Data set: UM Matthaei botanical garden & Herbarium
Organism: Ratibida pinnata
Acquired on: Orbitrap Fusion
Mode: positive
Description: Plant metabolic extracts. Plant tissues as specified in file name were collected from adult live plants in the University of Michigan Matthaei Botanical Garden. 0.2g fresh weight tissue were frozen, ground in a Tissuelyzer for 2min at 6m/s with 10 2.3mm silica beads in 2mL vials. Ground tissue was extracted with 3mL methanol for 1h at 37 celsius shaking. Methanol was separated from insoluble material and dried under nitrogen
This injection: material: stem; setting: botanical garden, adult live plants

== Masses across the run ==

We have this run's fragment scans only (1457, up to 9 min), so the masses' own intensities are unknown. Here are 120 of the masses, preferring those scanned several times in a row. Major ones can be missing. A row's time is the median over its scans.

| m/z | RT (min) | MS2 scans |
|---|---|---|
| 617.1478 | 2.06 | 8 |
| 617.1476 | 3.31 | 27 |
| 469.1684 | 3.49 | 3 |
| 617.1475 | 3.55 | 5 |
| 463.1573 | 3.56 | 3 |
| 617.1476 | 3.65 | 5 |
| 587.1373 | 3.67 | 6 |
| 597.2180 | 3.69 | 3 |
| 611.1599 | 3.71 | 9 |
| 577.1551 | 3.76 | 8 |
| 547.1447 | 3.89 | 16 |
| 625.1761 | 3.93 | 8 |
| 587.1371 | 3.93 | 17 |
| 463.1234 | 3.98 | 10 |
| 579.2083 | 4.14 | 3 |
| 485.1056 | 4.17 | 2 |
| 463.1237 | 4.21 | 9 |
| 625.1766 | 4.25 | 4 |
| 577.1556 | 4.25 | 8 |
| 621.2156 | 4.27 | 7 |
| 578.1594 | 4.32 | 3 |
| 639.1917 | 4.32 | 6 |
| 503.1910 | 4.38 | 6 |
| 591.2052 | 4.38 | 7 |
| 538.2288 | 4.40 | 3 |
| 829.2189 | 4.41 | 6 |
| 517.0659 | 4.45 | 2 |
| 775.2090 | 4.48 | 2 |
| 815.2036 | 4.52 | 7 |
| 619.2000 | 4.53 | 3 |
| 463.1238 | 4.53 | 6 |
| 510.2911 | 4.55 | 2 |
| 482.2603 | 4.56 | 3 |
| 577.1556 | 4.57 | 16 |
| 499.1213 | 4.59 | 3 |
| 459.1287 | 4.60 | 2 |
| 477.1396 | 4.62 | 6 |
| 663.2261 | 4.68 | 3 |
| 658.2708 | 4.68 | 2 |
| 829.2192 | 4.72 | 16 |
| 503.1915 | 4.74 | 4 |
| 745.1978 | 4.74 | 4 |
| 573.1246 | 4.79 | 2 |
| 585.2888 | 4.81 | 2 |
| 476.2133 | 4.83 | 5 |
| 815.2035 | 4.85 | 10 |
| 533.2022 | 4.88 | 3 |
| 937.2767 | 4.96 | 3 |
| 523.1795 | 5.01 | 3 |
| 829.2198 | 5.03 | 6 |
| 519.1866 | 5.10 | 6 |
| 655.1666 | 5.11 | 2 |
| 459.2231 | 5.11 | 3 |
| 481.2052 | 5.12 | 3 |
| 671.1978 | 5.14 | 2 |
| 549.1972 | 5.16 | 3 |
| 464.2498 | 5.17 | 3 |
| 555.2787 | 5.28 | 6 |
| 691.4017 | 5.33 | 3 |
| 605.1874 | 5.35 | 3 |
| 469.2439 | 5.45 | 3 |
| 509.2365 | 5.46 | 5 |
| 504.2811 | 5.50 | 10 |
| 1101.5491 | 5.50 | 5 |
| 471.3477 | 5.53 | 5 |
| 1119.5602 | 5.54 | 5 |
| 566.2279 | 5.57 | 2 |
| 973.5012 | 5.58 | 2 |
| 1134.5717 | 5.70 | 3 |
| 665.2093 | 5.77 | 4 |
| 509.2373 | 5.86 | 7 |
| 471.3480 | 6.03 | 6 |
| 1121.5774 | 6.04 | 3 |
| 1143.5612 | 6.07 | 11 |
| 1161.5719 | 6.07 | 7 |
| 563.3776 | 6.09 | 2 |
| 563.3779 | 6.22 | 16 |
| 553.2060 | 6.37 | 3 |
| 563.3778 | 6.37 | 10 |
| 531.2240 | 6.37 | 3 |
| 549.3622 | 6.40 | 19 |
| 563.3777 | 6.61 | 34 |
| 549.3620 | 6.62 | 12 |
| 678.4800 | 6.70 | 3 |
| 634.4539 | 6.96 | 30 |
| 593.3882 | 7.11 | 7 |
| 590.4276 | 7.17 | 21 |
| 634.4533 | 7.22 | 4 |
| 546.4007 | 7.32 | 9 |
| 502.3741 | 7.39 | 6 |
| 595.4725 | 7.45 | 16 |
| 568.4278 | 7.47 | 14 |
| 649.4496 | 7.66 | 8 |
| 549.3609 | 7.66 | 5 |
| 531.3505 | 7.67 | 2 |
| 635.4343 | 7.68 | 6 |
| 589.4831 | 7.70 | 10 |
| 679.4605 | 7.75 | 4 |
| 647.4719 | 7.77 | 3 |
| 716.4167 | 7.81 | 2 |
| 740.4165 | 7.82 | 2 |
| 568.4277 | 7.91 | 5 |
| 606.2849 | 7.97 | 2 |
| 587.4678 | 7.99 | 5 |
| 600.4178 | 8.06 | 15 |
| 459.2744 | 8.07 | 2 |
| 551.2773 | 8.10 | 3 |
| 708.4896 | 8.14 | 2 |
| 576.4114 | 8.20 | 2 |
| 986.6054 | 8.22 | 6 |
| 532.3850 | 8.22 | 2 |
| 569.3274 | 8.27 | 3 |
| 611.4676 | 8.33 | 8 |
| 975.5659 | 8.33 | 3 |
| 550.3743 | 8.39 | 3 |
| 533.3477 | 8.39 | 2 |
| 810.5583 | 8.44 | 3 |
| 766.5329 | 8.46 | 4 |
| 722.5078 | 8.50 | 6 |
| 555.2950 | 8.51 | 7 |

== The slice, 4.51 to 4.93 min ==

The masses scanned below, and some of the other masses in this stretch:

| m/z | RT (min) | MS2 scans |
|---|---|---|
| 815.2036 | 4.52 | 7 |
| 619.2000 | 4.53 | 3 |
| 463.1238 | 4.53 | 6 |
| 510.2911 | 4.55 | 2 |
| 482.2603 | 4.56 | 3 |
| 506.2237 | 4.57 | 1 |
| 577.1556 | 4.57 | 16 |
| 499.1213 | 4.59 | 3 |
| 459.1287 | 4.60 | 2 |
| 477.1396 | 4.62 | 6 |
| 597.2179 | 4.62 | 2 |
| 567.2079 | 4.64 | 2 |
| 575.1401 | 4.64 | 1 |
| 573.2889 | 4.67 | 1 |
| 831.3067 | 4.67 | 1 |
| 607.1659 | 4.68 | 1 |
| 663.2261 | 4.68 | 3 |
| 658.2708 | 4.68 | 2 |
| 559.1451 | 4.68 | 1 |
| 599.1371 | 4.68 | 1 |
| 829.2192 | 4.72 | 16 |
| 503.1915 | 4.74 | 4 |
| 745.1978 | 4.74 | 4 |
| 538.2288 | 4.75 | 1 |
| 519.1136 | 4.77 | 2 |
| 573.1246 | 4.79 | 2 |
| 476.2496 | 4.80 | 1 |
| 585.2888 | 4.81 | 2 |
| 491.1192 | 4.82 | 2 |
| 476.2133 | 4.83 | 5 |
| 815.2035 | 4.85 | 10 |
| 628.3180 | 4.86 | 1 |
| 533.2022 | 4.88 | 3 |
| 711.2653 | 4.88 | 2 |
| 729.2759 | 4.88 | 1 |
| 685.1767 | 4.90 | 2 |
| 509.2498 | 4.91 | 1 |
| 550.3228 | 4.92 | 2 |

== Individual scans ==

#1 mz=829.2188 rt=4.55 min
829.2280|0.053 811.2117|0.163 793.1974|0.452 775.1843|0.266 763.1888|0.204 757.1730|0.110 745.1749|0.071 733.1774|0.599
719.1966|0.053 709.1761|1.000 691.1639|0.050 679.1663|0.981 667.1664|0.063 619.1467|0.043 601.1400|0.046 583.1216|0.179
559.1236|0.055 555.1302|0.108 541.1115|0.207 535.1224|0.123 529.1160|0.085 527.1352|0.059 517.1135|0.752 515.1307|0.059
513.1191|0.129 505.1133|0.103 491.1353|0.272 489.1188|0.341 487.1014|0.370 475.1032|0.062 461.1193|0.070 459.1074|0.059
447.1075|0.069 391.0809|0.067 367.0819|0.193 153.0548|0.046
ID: Likely formula C39H40O20 ([M+H]+, ion C39H41O20+). Confidence 0.90.
Fragment ions:
153.0548 = C8H9O3+
367.0819 = C20H15O7+
391.0809 = C22H15O7+
447.1075 = C25H19O8+
459.1074 = C26H19O8+
475.1032 = C26H19O9+
487.1014 = C27H19O9+
489.1188 = C27H21O9+
491.1353 = C27H23O9+
505.1133 = C27H21O10+
513.1191 = C29H21O9+
517.1135 = C28H21O10+
527.1352 = C30H23O9+
535.1224 = C28H23O11+
541.1115 = C30H21O10+
555.1302 = C31H23O10+
559.1236 = C30H23O11+
601.1400 = C25H29O17+
619.1467 = C32H27O13+
667.1664 = C33H31O15+
679.1663 = C34H31O15+
691.1639 = C35H31O15+
709.1761 = C35H33O16+
719.1966 = C37H35O15+
733.1774 = C37H33O16+
745.1749 = C38H33O16+
763.1888 = C38H35O17+
793.1974 = C39H37O18+ (2 H2O lost)
811.2117 = C39H39O19+ (H2O lost)
829.2280 = precursor

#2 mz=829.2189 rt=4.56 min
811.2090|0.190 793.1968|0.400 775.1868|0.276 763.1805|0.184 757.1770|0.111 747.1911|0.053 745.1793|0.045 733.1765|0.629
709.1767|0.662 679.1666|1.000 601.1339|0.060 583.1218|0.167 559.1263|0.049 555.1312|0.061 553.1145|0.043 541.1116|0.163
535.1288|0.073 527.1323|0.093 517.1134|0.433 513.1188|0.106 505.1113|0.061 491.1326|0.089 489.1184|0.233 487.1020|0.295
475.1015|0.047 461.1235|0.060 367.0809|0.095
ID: Likely formula C39H40O20 ([M+H]+, ion C39H41O20+). Confidence 0.91.
Fragment ions:
367.0809 = C20H15O7+
461.1235 = C26H21O8+
475.1015 = C26H19O9+
487.1020 = C27H19O9+
489.1184 = C27H21O9+
491.1326 = C27H23O9+
513.1188 = C29H21O9+
517.1134 = C28H21O10+
527.1323 = C30H23O9+
535.1288 = C21H27O16+
541.1116 = C30H21O10+
555.1312 = C31H23O10+
559.1263 = C30H23O11+
601.1339 = C32H25O12+
679.1666 = C34H31O15+
709.1767 = C35H33O16+
733.1765 = C37H33O16+
745.1793 = C38H33O16+
747.1911 = C38H35O16+
757.1770 = C39H33O16+
775.1868 = C39H35O17+ (3 H2O lost)
793.1968 = C39H37O18+ (2 H2O lost)
811.2090 = C39H39O19+ (H2O lost)

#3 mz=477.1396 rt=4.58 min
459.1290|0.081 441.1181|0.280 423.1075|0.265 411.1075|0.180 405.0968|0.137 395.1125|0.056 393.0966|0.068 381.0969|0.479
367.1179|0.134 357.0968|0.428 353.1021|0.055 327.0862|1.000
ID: Ion formula C23H25O11+; adduct and structure open. Confidence 1.00.
Fragment ions:
327.0862 = C18H15O6+
353.1021 = C20H17O6+
357.0968 = C19H17O7+
367.1179 = C21H19O6+
381.0969 = C21H17O7+
393.0966 = C22H17O7+
395.1125 = C22H19O7+
405.0968 = C23H17O7+
411.1075 = C22H19O8+
423.1075 = C23H19O8+ (3 H2O lost)
441.1181 = C23H21O9+ (2 H2O lost)
459.1290 = C23H23O10+ (H2O lost)

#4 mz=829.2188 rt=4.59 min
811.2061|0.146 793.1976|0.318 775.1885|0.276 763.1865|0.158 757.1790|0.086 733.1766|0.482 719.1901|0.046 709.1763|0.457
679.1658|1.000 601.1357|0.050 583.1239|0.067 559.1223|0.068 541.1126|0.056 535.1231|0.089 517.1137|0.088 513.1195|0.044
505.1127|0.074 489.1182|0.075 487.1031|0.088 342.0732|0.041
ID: Likely formula C39H40O20 ([M+H]+, ion C39H41O20+). Confidence 0.92.
Fragment ions:
487.1031 = C27H19O9+
489.1182 = C27H21O9+
505.1127 = C27H21O10+
513.1195 = C29H21O9+
517.1137 = C28H21O10+
535.1231 = C28H23O11+
541.1126 = C30H21O10+
559.1223 = C30H23O11+
601.1357 = C32H25O12+
679.1658 = C34H31O15+
709.1763 = C35H33O16+
733.1766 = C37H33O16+
757.1790 = C39H33O16+
763.1865 = C38H35O17+
775.1885 = C39H35O17+ (3 H2O lost)
793.1976 = C39H37O18+ (2 H2O lost)
811.2061 = C39H39O19+ (H2O lost)

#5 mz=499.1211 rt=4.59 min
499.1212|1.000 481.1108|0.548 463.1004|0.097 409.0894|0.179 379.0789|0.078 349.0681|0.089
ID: Likely formula C23H24O11 ([M+Na]+, ion C23H24NaO11+). Confidence 0.99.
Fragment ions:
349.0681 = C18H14NaO6+
379.0789 = C19H16NaO7+
409.0894 = C20H18NaO8+ (C3H6O3 lost)
481.1108 = C23H22NaO10+ (H2O lost)
499.1212 = precursor

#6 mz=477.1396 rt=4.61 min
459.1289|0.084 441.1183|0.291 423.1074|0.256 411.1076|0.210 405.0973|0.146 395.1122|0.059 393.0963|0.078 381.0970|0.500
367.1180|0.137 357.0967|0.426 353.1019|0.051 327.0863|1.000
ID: Appears at about the same time as scan 5, and together they fit one molecule, C23H24O11, as [M+Na]+ there and [M+H]+ here. The ion is then C23H25O11+.
Fragment ions:
327.0863 = C18H15O6+
353.1019 = C20H17O6+
357.0967 = C19H17O7+
367.1180 = C21H19O6+
381.0970 = C21H17O7+
393.0963 = C22H17O7+
395.1122 = C22H19O7+
405.0973 = C23H17O7+
411.1076 = C22H19O8+
423.1074 = C23H19O8+ (3 H2O lost)
441.1183 = C23H21O9+ (2 H2O lost)
459.1289 = C23H23O10+ (H2O lost)

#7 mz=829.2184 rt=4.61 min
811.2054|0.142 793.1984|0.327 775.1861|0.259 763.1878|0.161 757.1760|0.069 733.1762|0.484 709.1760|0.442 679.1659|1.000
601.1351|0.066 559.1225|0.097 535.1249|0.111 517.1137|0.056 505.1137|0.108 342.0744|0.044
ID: Likely formula C39H40O20 ([M+H]+, ion C39H41O20+). Confidence 0.92.
Fragment ions:
505.1137 = C27H21O10+
517.1137 = C28H21O10+
535.1249 = C28H23O11+
559.1225 = C30H23O11+
601.1351 = C32H25O12+
679.1659 = C34H31O15+
709.1760 = C35H33O16+
733.1762 = C37H33O16+
757.1760 = C39H33O16+
763.1878 = C38H35O17+
775.1861 = C39H35O17+ (3 H2O lost)
793.1984 = C39H37O18+ (2 H2O lost)

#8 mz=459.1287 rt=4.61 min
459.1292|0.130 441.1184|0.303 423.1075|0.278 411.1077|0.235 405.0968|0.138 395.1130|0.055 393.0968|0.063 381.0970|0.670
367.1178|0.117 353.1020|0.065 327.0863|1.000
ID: Ion formula C23H23O10+; adduct and structure open. Confidence 1.00.
Fragment ions:
327.0863 = C18H15O6+
353.1020 = C20H17O6+
367.1178 = C21H19O6+ (C2H4O4 lost)
381.0970 = C21H17O7+ (C2H6O3 lost)
393.0968 = C22H17O7+
395.1130 = C22H19O7+ (CH2O2 + H2O lost)
405.0968 = C23H17O7+ (3 H2O lost)
411.1077 = C22H19O8+ (CH4O2 lost)
423.1075 = C23H19O8+ (2 H2O lost)
441.1184 = C23H21O9+ (H2O lost)
459.1292 = precursor

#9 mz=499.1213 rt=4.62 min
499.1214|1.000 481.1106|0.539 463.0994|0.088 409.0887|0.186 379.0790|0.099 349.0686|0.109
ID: Likely formula C23H24O11 ([M+Na]+, ion C23H24NaO11+). Confidence 0.99.
Fragment ions:
349.0686 = C18H14NaO6+
379.0790 = C19H16NaO7+
409.0887 = C20H18NaO8+ (C3H6O3 lost)
481.1106 = C23H22NaO10+ (H2O lost)
499.1214 = precursor

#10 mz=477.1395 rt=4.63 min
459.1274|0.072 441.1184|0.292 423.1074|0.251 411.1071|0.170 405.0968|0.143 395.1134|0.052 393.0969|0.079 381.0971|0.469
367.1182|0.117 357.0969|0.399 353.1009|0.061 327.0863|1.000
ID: Appears at about the same time as scan 5, and the two masses fit one molecule, C23H24O11, as [M+Na]+ there and [M+H]+ here. So this ion is probably C23H25O11+.
Fragment ions:
327.0863 = C18H15O6+
357.0969 = C19H17O7+
367.1182 = C21H19O6+
381.0971 = C21H17O7+
393.0969 = C22H17O7+
395.1134 = C22H19O7+
405.0968 = C23H17O7+
411.1071 = C22H19O8+
423.1074 = C23H19O8+ (3 H2O lost)
441.1184 = C23H21O9+ (2 H2O lost)
459.1274 = C23H23O10+ (H2O lost)

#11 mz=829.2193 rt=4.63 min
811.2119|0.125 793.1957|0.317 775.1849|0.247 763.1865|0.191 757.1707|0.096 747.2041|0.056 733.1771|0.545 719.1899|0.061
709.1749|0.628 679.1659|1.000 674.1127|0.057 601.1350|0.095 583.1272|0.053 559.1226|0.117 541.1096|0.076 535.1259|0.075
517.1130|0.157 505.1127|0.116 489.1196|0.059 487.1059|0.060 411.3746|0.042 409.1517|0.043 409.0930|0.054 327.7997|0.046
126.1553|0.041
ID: Likely formula C39H40O20 ([M+H]+, ion C39H41O20+). Confidence 0.91.
Fragment ions:
409.0930 = C22H17O8+
489.1196 = C27H21O9+
505.1127 = C27H21O10+
517.1130 = C28H21O10+
535.1259 = C28H23O11+
559.1226 = C30H23O11+
601.1350 = C32H25O12+
679.1659 = C34H31O15+
709.1749 = C35H33O16+
733.1771 = C37H33O16+
763.1865 = C38H35O17+
775.1849 = C39H35O17+ (3 H2O lost)
793.1957 = C39H37O18+ (2 H2O lost)
811.2119 = C39H39O19+ (H2O lost)

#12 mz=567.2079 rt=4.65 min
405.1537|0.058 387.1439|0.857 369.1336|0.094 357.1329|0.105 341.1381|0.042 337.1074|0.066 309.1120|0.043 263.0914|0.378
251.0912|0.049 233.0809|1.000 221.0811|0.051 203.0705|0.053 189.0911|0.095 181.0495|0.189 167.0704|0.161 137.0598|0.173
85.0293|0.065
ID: Likely formula C27H34O13 ([M+H]+, ion C27H35O13+). Confidence 0.99. Class: Lignan glycosides.
Structure candidates for C27H34O13 [M+H]+, most likely first:
0.19 Fraxiresinol 1-O-glucoside, COc1cc(C2OCC3(OC4OC(CO)C(O)C(O)C4O)C(c4cc(OC)c(O)c(OC)c4)OCC23)ccc1O
0.03 COc1cc(CC2C(=O)OCC2C(O)c2cc(OC)c(OC3OC(CO)C(O)C(O)C3O)c(OC)c2)ccc1O
0.78 other
Fragment ions:
85.0293 = C4H5O2+
137.0598 = C8H9O2+
167.0704 = C9H11O3+
181.0495 = C9H9O4+
189.0911 = C12H13O2+
203.0705 = C12H11O3+
221.0811 = C12H13O4+
233.0809 = C13H13O4+
251.0912 = C13H15O5+
263.0914 = C14H15O5+
309.1120 = C19H17O4+
341.1381 = C20H21O5+
357.1329 = C20H21O6+
369.1336 = C21H21O6+
387.1439 = C21H23O7+
405.1537 = C21H25O8+

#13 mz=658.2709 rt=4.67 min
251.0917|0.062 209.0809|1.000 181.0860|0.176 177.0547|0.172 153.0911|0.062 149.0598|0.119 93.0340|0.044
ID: Likely formula C30H40O15 ([M+NH4]+, ion C30H44NO15+). Confidence 0.99.
Fragment ions:
93.0340 = C6H5O+
149.0598 = C9H9O2+
153.0911 = C9H13O2+
177.0547 = C10H9O3+
181.0860 = C10H13O3+
209.0809 = C11H13O4+
251.0917 = C13H15O5+

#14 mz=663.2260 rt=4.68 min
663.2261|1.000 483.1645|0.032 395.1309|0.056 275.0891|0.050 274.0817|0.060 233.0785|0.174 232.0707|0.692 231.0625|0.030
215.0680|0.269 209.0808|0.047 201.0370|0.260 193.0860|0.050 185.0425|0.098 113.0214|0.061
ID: Appears at about the same time as scan 13, and the two masses fit one molecule, C30H40O15, as [M+NH4]+ there and [M+Na]+ here. That would make the ion C30H40NaO15+.
Fragment ions:
113.0214 = C3H6NaO3+
185.0425 = C6H10NaO5+
193.0860 = C11H13O3+
201.0370 = C6H10NaO6+
209.0808 = C11H13O4+
215.0680 = C11H12NaO3+
231.0625 = C11H12NaO4+
232.0707 = C11H13NaO4+•
233.0785 = C11H14NaO4+
275.0891 = C13H16NaO5+
395.1309 = C17H24NaO9+
483.1645 = C24H28NaO9+
663.2261 = precursor

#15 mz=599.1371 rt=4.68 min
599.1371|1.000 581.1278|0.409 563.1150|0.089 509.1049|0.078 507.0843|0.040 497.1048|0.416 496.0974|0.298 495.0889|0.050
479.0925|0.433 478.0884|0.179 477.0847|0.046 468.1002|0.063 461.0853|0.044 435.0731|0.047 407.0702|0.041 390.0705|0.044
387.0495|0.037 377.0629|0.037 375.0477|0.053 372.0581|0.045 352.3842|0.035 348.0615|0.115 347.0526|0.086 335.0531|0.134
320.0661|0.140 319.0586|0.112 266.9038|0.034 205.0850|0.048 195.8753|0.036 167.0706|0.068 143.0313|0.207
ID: Likely formula C27H28O14 ([M+Na]+, ion C27H28NaO14+). Confidence 0.99.
Fragment ions:
143.0313 = C4H8NaO4+
167.0706 = C9H11O3+
319.0586 = C17H12NaO5+
320.0661 = C17H13NaO5+•
335.0531 = C17H12NaO6+
347.0526 = C18H12NaO6+
348.0615 = C18H13NaO6+•
375.0477 = C19H12NaO7+
377.0629 = C19H14NaO7+
387.0495 = C20H12NaO7+
390.0705 = C20H15NaO7+•
461.0853 = C23H18NaO9+
495.0889 = C23H20NaO11+
496.0974 = C23H21NaO11+•
497.1048 = C23H22NaO11+
509.1049 = C24H22NaO11+ (C3H6O3 lost)
581.1278 = C27H26NaO13+ (H2O lost)
599.1371 = precursor

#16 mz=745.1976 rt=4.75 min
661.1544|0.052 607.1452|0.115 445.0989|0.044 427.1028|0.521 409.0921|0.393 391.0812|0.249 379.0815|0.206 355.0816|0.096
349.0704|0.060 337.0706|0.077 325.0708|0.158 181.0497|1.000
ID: Likely formula C35H36O18 ([M+H]+, ion C35H37O18+). Confidence 1.00. Class: Flavonoids.
Fragment ions:
181.0497 = C9H9O4+
325.0708 = C18H13O6+
337.0706 = C19H13O6+
349.0704 = C20H13O6+
355.0816 = C19H15O7+
379.0815 = C21H15O7+
391.0812 = C22H15O7+
409.0921 = C22H17O8+
427.1028 = C22H19O9+
445.0989 = C18H21O13+
607.1452 = C31H27O13+
661.1544 = C34H29O14+

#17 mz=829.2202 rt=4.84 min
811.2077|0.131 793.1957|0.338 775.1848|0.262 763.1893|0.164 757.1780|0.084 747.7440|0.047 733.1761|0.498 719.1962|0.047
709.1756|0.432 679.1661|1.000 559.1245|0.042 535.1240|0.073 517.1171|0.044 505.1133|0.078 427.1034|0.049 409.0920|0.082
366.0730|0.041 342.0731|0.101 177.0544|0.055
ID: Likely formula C39H40O20 ([M+H]+, ion C39H41O20+). Confidence 0.90.
Fragment ions:
177.0544 = C10H9O3+
342.0731 = C18H14O7+•
409.0920 = C22H17O8+
427.1034 = C22H19O9+
505.1133 = C27H21O10+
535.1240 = C28H23O11+
559.1245 = C30H23O11+
679.1661 = C34H31O15+
709.1756 = C35H33O16+
719.1962 = C37H35O15+
733.1761 = C37H33O16+
757.1780 = C39H33O16+
763.1893 = C38H35O17+
775.1848 = C39H35O17+ (3 H2O lost)
793.1957 = C39H37O18+ (2 H2O lost)
811.2077 = C39H39O19+ (H2O lost)

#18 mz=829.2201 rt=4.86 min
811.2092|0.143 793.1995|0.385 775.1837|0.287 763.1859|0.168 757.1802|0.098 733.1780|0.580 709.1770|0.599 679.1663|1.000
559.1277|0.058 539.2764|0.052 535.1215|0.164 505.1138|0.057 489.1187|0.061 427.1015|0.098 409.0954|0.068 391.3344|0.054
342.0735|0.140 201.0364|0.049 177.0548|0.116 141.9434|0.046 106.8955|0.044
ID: Likely formula C39H40O20 ([M+H]+, ion C39H41O20+). Confidence 0.89.
Fragment ions:
177.0548 = C10H9O3+
342.0735 = C18H14O7+•
427.1015 = C22H19O9+
489.1187 = C27H21O9+
505.1138 = C27H21O10+
679.1663 = C34H31O15+
709.1770 = C35H33O16+
733.1780 = C37H33O16+
757.1802 = C39H33O16+
763.1859 = C38H35O17+
793.1995 = C39H37O18+ (2 H2O lost)
811.2092 = C39H39O19+ (H2O lost)

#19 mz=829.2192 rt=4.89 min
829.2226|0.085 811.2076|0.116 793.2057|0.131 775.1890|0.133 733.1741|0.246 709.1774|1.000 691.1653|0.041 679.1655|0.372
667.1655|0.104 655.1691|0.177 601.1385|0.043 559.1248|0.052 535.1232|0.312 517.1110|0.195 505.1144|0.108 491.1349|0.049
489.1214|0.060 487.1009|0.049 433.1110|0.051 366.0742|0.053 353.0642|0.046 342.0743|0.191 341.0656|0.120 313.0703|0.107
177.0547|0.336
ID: Likely formula C39H40O20 ([M+H]+, ion C39H41O20+). Confidence 0.85.
Fragment ions:
177.0547 = C10H9O3+
313.0703 = C17H13O6+
341.0656 = C18H13O7+
342.0743 = C18H14O7+•
491.1349 = C27H23O9+
505.1144 = C27H21O10+
535.1232 = C28H23O11+
559.1248 = C30H23O11+
601.1385 = C25H29O17+
655.1691 = C32H31O15+
667.1655 = C33H31O15+
679.1655 = C34H31O15+
691.1653 = C35H31O15+
709.1774 = C35H33O16+
775.1890 = C39H35O17+ (3 H2O lost)
811.2076 = C39H39O19+ (H2O lost)
829.2226 = precursor

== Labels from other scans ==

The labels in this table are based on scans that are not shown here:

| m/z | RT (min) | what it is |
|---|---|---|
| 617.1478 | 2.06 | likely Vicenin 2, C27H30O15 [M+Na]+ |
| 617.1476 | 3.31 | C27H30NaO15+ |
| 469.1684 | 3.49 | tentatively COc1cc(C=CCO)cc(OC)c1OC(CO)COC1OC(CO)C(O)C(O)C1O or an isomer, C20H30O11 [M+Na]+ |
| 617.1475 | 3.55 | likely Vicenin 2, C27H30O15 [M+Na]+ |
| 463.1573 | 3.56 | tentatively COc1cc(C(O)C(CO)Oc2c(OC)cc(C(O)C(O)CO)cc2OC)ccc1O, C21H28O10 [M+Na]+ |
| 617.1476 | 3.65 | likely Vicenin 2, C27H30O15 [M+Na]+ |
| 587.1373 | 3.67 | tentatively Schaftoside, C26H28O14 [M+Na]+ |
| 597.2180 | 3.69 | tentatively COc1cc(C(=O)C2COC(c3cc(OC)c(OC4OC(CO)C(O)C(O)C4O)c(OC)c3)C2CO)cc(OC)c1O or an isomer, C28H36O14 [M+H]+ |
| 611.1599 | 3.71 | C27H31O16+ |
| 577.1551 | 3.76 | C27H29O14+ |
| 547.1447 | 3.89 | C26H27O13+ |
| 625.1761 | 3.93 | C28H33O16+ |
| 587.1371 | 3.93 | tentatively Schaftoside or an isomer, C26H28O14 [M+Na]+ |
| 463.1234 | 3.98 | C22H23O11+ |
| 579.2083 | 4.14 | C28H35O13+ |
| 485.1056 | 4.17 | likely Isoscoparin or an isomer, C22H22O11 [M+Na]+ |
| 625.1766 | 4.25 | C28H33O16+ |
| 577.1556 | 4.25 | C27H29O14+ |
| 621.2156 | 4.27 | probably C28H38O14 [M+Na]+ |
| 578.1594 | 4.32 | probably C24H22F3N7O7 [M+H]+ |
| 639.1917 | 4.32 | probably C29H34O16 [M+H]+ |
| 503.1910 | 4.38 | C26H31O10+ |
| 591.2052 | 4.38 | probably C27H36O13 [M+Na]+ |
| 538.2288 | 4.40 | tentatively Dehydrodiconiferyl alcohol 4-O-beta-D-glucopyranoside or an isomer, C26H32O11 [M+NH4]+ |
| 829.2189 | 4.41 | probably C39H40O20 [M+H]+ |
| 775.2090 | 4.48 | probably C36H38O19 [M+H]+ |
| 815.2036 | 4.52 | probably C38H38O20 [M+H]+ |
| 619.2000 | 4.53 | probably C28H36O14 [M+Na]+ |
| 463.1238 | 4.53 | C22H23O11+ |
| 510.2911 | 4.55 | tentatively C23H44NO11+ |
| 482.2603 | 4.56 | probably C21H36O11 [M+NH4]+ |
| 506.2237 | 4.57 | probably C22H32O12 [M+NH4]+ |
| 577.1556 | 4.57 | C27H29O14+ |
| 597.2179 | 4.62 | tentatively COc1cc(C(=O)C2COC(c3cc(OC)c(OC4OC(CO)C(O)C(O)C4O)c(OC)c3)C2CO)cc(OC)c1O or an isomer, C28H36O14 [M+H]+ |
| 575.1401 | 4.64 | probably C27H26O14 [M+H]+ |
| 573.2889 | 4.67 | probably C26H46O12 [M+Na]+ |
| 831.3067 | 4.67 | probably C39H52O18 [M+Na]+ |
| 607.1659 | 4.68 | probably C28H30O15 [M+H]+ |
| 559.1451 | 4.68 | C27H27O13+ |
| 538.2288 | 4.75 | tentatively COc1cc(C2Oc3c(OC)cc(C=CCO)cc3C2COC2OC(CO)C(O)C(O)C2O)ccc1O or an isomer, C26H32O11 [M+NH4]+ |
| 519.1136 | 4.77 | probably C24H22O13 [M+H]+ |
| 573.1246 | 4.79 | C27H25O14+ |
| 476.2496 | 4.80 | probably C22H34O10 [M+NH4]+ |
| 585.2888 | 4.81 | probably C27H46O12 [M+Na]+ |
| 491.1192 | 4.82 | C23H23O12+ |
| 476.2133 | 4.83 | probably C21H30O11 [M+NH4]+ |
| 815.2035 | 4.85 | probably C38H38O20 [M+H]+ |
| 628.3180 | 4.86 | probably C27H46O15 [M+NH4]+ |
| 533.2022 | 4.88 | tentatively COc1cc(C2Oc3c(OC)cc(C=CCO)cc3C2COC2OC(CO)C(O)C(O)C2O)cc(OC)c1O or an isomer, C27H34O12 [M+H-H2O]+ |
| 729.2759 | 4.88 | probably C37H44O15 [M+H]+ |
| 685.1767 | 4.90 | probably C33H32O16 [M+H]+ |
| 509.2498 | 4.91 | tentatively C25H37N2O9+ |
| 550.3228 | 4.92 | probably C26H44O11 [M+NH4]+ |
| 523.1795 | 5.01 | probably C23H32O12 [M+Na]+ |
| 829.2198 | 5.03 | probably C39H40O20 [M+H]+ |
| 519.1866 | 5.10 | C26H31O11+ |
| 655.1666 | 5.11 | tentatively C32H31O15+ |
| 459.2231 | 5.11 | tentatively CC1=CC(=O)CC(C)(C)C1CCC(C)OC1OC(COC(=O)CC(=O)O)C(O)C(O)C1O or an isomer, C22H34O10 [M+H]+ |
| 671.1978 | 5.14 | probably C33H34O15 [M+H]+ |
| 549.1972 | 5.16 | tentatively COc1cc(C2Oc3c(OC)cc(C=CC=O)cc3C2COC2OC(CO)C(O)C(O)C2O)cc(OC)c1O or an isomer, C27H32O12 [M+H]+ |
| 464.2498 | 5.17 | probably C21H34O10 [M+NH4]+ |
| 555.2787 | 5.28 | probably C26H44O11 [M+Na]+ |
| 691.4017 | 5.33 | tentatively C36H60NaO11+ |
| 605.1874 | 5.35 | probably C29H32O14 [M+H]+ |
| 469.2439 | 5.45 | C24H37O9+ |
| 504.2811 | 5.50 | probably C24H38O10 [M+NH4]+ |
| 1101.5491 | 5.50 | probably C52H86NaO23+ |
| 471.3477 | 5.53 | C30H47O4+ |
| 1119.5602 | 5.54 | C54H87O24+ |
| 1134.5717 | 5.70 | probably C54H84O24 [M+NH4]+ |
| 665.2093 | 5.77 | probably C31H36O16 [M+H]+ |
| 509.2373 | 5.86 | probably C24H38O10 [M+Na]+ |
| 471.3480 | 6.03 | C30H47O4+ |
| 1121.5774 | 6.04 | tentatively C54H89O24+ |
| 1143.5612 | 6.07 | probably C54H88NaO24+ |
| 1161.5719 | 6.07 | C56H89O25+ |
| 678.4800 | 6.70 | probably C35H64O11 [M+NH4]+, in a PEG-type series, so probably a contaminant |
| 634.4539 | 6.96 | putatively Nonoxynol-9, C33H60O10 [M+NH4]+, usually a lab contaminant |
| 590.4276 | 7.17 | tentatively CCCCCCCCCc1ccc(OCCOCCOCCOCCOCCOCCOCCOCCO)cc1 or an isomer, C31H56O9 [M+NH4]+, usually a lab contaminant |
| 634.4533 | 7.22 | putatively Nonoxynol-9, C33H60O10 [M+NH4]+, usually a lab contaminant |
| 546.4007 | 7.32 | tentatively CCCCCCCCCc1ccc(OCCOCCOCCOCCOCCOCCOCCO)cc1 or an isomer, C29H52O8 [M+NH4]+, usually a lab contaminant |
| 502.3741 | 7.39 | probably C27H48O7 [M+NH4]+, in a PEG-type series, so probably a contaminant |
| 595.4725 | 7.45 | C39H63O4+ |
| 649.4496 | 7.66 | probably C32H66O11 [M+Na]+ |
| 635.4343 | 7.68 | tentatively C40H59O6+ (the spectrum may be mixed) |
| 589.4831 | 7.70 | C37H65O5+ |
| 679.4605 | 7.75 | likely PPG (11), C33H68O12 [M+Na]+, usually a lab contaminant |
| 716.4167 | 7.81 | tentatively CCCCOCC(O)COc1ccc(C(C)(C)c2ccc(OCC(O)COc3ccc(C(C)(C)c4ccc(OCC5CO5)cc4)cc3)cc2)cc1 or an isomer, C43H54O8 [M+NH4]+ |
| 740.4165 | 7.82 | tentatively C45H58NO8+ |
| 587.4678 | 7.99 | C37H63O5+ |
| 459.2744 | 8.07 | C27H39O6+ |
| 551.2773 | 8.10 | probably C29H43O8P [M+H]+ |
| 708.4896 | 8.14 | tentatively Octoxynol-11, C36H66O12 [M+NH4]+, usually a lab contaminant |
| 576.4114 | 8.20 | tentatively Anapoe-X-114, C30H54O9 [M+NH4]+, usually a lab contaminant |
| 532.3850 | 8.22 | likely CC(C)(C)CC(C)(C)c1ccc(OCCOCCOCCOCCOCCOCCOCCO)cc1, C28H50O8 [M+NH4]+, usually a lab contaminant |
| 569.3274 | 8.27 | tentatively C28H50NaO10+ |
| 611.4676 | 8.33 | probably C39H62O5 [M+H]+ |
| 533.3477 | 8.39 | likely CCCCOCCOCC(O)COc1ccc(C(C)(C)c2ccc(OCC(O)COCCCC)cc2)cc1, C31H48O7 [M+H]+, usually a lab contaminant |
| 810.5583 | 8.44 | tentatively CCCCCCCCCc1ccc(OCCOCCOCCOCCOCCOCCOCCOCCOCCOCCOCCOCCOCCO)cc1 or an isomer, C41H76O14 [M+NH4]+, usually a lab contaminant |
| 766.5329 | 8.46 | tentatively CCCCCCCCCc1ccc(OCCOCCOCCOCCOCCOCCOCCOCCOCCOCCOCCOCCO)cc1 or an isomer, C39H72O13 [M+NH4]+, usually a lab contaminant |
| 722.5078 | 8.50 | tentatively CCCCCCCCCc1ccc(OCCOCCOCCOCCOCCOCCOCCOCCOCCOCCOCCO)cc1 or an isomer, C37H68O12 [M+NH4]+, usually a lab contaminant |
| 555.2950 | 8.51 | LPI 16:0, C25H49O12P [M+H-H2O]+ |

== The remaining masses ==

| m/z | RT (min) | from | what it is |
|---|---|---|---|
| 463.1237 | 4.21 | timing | probably [M+H]+ of the molecule that gives 485.1056 (likely Isoscoparin or an isomer) |
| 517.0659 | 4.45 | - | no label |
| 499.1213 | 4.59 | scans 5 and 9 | probably C23H24O11 [M+Na]+ |
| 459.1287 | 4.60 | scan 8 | C23H23O10+ |
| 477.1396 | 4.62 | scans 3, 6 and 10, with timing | probably [M+H]+ of the molecule that gives 499.1213 (C23H24O11) |
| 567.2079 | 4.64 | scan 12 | probably C27H34O13 [M+H]+ |
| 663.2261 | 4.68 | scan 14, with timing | probably [M+Na]+ of the molecule that gives 658.2708 (C30H40O15) |
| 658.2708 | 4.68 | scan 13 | probably C30H40O15 [M+NH4]+ |
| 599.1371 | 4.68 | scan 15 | probably C27H28O14 [M+Na]+ |
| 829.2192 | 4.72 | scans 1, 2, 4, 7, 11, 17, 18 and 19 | probably C39H40O20 [M+H]+ |
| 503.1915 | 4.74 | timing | probably [M+H-H2O]+ of the molecule that gives 538.2288 (C26H32O11) |
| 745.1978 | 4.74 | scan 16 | probably C35H36O18 [M+H]+ |
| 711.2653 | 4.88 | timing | probably [M+H-H2O]+ of the molecule that gives 729.2759 (C37H44O15) |
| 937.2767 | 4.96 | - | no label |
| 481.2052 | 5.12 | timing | probably [M+Na]+ of the molecule that gives 459.2231 (C22H34O10) |
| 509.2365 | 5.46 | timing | probably [M+Na]+ of the molecule that gives 504.2811 (C24H38O10) |
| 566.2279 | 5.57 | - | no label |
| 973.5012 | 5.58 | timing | probably [2M+H]+ of the molecule that gives 504.2811 (C24H38O10) |
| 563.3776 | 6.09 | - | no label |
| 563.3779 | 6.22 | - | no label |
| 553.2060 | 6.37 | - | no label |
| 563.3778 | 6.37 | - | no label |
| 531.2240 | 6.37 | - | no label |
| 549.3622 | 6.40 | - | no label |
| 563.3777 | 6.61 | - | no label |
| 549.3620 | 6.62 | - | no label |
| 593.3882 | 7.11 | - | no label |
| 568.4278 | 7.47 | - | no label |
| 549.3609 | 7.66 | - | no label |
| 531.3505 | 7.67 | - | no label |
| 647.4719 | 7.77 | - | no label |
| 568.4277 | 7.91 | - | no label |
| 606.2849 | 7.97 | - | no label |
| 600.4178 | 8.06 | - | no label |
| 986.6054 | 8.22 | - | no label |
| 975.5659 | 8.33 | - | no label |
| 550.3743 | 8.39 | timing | probably [M+NH4]+ of the molecule that gives 533.3477 (C31H48O7), usually a lab contaminant |

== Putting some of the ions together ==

- At 4.17 min, 2 masses probably come from one molecule, likely Isoscoparin or an isomer (C22H22O11): 485.1056 [M+Na]+ and 463.1237 [M+H]+.
- At 4.59 min, 2 masses probably come from one molecule, C23H24O11: 499.1213 [M+Na]+ and 477.1396 [M+H]+.
- At 4.68 min, 2 masses probably come from one molecule, C30H40O15: 658.2708 [M+NH4]+ and 663.2261 [M+Na]+.
- At 4.75 min, 2 masses probably come from one molecule, tentatively COc1cc(C2Oc3c(OC)cc(C=CCO)cc3C2COC2OC(CO)C(O)C(O)C2O)ccc1O or an isomer (C26H32O11): 538.2288 [M+NH4]+ and 503.1915 [M+H-H2O]+.
- At 4.88 min, 2 masses probably come from one molecule, C37H44O15: 729.2759 [M+H]+ and 711.2653 [M+H-H2O]+.
- At 5.11 min, 2 masses probably come from one molecule, tentatively CC1=CC(=O)CC(C)(C)C1CCC(C)OC1OC(COC(=O)CC(=O)O)C(O)C(O)C1O or an isomer (C22H34O10): 459.2231 [M+H]+ and 481.2052 [M+Na]+.
- At 5.50 min, 3 masses probably come from one molecule, C24H38O10: 504.2811 [M+NH4]+, 509.2365 [M+Na]+ and 973.5012 [2M+H]+.
- At 8.39 min, 2 masses probably come from one molecule, likely CCCCOCCOCC(O)COc1ccc(C(C)(C)c2ccc(OCC(O)COCCCC)cc2)cc1 (C31H48O7), usually a lab contaminant: 533.3477 [M+H]+ and 550.3743 [M+NH4]+.